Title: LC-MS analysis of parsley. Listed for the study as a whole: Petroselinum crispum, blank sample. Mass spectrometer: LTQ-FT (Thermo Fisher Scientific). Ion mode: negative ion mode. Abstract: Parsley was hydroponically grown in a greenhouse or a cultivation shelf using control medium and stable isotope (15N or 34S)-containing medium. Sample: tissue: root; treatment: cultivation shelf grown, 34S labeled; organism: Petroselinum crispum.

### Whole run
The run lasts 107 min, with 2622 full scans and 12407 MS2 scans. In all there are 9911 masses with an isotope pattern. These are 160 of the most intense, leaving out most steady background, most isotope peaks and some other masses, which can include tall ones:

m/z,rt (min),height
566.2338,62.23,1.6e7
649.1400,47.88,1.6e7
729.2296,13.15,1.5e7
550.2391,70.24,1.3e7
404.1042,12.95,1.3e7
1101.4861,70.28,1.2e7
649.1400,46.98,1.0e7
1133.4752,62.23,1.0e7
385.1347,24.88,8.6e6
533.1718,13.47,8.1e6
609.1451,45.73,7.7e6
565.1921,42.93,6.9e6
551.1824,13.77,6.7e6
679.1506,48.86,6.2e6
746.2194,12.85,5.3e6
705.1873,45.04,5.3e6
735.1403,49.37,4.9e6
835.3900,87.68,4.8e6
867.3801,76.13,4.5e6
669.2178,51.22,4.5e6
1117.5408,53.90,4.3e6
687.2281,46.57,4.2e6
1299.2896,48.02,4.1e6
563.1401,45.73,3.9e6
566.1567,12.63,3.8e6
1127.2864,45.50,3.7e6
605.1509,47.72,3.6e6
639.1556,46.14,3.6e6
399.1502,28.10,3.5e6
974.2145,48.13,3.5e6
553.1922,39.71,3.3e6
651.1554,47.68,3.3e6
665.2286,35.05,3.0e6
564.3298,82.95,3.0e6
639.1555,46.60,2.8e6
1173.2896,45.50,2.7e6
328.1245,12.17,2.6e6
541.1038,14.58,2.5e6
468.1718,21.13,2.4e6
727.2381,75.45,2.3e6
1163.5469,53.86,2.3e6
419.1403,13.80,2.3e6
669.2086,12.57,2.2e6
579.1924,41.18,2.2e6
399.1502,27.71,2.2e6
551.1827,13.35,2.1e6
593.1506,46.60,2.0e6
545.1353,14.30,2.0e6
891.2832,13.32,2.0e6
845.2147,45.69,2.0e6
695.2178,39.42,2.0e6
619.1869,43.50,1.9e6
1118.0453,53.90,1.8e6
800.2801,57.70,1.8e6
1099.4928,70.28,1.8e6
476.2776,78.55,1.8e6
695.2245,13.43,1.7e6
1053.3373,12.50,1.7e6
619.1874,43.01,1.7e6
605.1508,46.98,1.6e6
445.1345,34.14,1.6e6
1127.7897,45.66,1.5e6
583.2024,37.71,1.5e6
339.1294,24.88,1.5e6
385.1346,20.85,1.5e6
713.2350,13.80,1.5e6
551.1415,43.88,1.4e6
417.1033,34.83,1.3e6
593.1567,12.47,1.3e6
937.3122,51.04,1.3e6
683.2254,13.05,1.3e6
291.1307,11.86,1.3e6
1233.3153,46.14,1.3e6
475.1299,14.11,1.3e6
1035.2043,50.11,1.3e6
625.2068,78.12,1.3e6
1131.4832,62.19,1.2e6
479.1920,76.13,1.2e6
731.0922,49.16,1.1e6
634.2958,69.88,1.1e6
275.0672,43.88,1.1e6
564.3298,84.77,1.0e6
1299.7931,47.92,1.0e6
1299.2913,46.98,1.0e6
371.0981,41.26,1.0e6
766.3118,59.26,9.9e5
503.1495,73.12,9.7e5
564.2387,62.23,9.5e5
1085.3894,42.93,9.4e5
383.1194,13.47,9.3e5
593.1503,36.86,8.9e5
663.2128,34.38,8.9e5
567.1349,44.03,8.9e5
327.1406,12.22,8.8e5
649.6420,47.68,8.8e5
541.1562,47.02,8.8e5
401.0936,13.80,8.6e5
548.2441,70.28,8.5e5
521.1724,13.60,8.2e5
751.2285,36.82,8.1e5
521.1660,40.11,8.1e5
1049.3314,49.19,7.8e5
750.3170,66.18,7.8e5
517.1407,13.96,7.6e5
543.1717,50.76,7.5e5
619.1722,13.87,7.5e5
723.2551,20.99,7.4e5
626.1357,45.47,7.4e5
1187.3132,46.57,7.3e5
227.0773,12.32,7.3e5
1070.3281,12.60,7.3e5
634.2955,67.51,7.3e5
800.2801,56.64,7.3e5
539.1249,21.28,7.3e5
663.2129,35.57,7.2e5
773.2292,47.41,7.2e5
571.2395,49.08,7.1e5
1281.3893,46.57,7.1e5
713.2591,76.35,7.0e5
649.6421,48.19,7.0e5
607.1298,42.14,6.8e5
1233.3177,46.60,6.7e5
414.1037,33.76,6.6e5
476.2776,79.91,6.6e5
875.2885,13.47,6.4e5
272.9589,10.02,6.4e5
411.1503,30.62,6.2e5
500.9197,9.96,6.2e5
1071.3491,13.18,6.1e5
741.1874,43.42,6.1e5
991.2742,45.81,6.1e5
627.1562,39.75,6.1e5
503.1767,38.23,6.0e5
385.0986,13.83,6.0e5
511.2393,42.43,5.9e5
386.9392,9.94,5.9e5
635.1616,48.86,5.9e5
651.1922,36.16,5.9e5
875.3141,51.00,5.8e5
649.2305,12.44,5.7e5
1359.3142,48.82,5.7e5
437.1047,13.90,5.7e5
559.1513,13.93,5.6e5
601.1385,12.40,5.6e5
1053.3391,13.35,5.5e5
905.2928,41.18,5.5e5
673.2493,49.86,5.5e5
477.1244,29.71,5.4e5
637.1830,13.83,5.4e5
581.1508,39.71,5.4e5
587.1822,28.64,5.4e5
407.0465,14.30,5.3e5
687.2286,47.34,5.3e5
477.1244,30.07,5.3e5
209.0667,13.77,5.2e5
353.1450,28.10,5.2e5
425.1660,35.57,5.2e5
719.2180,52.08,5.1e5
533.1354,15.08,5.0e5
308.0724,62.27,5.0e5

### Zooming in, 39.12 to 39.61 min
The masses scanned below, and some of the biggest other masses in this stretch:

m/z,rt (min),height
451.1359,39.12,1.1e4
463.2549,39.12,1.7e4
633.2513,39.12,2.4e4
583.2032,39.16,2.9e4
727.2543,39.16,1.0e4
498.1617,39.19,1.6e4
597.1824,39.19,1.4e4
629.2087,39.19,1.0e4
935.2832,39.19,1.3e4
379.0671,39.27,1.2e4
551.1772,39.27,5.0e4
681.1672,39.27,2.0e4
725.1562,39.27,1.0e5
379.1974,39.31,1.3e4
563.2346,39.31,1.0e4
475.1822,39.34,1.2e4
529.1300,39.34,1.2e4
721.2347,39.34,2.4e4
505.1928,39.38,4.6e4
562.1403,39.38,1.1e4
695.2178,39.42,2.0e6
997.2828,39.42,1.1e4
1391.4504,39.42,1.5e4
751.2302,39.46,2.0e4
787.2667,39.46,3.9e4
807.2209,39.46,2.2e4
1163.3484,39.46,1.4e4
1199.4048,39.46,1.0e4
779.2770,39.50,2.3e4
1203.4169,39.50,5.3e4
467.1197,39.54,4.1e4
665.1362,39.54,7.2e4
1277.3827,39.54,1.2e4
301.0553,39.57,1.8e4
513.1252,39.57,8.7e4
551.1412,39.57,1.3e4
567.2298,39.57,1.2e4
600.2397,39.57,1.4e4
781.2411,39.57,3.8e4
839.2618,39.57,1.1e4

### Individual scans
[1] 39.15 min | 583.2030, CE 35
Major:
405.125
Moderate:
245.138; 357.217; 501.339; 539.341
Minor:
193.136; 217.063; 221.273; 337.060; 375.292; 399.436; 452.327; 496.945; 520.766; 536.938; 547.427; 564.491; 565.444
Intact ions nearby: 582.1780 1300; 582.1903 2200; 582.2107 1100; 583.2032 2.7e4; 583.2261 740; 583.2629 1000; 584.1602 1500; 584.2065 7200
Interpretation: Tentative composition C27H35O14-.
Fragment ions:
- 405.125 C13H25O14-

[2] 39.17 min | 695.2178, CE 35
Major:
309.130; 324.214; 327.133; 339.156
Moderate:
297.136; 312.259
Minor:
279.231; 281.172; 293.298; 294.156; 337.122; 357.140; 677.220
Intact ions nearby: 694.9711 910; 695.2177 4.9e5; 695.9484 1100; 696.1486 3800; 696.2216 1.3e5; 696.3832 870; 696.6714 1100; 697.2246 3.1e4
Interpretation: Ion formula C32H39O17-; adduct and structure open. This scan alone may not settle the call. Some main peaks are unassigned, so the spectrum may be mixed.

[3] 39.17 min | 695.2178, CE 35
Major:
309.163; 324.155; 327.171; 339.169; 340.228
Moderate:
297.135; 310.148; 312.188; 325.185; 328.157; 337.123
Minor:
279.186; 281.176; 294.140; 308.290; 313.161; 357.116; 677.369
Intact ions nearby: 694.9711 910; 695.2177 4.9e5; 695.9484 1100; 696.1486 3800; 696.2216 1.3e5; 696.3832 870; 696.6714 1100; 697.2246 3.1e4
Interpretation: Ion formula C32H39O17-; adduct and structure open. This scan alone may not settle the call.

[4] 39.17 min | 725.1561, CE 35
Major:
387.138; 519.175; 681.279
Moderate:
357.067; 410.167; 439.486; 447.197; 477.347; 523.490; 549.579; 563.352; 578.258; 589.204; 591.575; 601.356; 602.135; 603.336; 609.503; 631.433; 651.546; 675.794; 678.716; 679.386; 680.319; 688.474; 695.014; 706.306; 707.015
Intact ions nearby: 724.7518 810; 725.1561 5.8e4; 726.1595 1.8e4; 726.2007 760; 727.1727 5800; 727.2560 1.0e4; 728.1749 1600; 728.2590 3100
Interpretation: Tentative composition C31H33O20-. Some main peaks are unassigned, so the spectrum may be mixed.

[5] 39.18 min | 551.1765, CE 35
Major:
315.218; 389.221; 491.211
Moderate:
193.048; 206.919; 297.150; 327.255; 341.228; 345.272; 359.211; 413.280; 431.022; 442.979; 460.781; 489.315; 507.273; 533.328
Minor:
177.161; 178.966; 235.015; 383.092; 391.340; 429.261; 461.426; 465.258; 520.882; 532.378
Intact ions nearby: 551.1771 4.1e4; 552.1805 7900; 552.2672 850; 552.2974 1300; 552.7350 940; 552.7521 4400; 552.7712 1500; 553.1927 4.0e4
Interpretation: Tentative composition C26H31O13-. This scan alone may not settle the call. Some main peaks are unassigned, so the spectrum may be mixed.

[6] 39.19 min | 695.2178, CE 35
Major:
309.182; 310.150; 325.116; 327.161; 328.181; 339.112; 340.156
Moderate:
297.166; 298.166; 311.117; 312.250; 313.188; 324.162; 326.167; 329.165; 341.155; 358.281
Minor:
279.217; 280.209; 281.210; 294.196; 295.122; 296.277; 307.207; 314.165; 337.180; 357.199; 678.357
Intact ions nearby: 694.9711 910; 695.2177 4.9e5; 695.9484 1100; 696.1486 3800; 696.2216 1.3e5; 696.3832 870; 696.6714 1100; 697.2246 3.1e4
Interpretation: Ion formula C32H39O17-; adduct and structure open. This scan alone may not settle the call. Some main peaks are unassigned, so the spectrum may be mixed.

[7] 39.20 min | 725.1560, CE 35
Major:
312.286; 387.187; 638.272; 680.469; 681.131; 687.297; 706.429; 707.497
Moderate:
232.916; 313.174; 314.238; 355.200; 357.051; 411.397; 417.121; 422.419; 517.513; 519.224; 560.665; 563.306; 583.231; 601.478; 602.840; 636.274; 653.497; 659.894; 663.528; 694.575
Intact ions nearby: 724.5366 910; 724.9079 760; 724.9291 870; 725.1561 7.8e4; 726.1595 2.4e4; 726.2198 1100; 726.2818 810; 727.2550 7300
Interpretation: Tentative composition C31H33O20-. Some main peaks are unassigned, so the spectrum may be mixed.

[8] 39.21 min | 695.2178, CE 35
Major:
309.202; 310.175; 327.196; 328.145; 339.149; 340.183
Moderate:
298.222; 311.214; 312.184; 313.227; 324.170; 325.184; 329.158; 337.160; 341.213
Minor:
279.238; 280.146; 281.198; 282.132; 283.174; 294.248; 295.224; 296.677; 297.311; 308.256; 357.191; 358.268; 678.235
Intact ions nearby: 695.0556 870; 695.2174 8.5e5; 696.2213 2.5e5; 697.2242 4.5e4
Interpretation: Ion formula C32H39O17-; adduct and structure open. This scan alone may not settle the call.

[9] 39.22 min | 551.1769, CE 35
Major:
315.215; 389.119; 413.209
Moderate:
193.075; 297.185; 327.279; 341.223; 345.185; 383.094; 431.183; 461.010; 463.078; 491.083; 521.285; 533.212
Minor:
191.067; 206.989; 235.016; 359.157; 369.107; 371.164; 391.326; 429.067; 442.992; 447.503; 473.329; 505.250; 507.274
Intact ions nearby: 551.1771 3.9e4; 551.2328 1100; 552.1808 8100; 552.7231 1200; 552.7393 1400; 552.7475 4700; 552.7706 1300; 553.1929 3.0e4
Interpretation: Tentative composition C26H31O13-. This scan alone may not settle the call. Some main peaks are unassigned, so the spectrum may be mixed.

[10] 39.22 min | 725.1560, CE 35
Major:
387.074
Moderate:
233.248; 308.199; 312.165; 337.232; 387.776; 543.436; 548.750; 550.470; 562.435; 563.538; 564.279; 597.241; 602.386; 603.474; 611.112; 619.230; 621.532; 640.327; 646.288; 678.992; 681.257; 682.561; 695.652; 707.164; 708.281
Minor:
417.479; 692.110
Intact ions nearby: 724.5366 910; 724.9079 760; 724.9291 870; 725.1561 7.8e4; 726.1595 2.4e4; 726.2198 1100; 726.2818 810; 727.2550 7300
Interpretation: Tentative composition C31H33O20-. This scan alone may not settle the call.

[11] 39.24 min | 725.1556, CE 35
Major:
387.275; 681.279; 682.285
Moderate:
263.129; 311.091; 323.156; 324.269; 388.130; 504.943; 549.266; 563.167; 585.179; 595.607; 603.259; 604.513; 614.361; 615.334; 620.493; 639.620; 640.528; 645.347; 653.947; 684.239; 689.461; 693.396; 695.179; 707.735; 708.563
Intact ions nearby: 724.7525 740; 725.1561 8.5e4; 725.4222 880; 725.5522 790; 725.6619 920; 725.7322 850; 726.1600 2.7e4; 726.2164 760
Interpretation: Tentative composition C31H33O20-. This scan alone may not settle the call. Some main peaks are unassigned, so the spectrum may be mixed.

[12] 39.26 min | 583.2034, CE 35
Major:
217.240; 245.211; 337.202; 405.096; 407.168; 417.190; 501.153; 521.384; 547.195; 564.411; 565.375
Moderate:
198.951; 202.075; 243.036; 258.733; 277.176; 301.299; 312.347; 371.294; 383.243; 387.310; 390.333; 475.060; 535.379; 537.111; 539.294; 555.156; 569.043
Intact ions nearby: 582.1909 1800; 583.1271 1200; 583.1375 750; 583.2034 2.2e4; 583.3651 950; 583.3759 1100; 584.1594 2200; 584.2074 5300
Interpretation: Tentative composition C27H35O14-. This scan alone may not settle the call. Some main peaks are unassigned, so the spectrum may be mixed.

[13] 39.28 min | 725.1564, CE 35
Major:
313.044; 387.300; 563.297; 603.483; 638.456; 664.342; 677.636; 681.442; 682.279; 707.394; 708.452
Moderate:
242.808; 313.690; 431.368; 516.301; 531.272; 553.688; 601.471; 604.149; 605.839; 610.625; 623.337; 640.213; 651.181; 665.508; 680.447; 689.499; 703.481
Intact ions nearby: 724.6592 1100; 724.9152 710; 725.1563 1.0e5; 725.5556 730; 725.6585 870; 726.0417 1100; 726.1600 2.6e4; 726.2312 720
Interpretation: Tentative composition C31H33O20-. This scan alone may not settle the call. Some main peaks are unassigned, so the spectrum may be mixed.

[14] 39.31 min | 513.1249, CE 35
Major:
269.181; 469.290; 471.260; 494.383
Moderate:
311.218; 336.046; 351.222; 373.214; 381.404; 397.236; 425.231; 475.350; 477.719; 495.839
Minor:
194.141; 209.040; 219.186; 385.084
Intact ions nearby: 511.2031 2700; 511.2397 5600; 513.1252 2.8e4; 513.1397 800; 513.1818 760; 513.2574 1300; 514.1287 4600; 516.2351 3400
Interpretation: Tentative composition C22H25O14-. This ion alone may not settle the call. Some main peaks are unassigned, so the spectrum may be mixed.

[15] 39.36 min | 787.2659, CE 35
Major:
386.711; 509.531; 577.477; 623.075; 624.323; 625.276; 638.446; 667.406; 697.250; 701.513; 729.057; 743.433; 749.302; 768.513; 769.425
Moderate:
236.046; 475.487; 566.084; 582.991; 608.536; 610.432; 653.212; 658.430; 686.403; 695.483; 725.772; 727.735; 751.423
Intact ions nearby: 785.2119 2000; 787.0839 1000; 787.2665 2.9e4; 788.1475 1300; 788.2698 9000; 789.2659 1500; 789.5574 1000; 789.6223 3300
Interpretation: Tentative composition C35H47O20-. Some main peaks are unassigned, so the spectrum may be mixed.

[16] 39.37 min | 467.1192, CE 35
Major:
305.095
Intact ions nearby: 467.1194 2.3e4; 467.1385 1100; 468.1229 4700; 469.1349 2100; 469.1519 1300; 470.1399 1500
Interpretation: Tentative composition C21H23O12-. This scan alone may not settle the call. Some main peaks are unassigned, so the spectrum may be mixed.

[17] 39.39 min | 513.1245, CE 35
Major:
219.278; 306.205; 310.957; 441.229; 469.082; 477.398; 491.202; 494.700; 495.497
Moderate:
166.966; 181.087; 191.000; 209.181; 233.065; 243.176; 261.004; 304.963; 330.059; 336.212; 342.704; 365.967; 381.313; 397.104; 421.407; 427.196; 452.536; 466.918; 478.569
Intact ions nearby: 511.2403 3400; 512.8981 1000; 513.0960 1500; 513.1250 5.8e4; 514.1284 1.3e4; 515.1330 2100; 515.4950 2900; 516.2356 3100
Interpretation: Tentative composition C22H25O14-. Some main peaks are unassigned, so the spectrum may be mixed.

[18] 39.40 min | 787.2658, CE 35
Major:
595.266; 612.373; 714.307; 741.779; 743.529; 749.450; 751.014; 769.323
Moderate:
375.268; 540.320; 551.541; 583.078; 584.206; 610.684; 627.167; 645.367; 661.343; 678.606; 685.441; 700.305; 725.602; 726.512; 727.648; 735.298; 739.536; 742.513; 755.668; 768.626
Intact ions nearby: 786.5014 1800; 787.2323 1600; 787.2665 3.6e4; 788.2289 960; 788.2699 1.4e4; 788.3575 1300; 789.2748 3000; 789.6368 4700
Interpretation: Tentative composition C35H47O20-. Some main peaks are unassigned, so the spectrum may be mixed.

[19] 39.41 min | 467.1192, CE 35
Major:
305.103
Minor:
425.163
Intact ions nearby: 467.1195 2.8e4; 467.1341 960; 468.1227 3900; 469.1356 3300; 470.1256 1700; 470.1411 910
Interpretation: Tentative composition C21H23O12-. This scan alone may not settle the call.
Fragment ions:
- 305.103 C16H17O6-

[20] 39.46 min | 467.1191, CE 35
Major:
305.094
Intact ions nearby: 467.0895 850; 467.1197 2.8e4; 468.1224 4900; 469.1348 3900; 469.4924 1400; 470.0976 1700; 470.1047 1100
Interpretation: Tentative composition C21H23O12-. This scan alone may not settle the call. Some main peaks are unassigned, so the spectrum may be mixed.

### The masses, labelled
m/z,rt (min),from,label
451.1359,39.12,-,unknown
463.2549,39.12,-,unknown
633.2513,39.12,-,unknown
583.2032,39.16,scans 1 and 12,tentatively C27H35O14-
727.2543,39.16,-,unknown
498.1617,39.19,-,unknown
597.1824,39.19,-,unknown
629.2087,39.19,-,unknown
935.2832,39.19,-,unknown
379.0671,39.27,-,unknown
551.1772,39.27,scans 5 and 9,tentatively C26H31O13- (the spectrum may be mixed)
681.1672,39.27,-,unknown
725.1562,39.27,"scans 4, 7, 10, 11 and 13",tentatively C31H33O20- (the spectrum may be mixed)
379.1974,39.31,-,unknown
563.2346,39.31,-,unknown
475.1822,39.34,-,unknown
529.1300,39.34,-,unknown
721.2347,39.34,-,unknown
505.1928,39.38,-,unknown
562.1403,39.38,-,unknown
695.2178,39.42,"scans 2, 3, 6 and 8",probably C32H39O17- (the spectrum may be mixed)
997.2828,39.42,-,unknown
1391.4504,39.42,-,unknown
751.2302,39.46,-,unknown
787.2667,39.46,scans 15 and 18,tentatively C35H47O20- (the spectrum may be mixed)
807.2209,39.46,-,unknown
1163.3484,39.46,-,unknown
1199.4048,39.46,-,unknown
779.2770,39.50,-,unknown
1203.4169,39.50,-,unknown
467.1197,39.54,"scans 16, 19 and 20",tentatively C21H23O12- (the spectrum may be mixed)
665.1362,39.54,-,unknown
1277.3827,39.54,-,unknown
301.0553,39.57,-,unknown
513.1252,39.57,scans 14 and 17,tentatively C22H25O14- (the spectrum may be mixed)
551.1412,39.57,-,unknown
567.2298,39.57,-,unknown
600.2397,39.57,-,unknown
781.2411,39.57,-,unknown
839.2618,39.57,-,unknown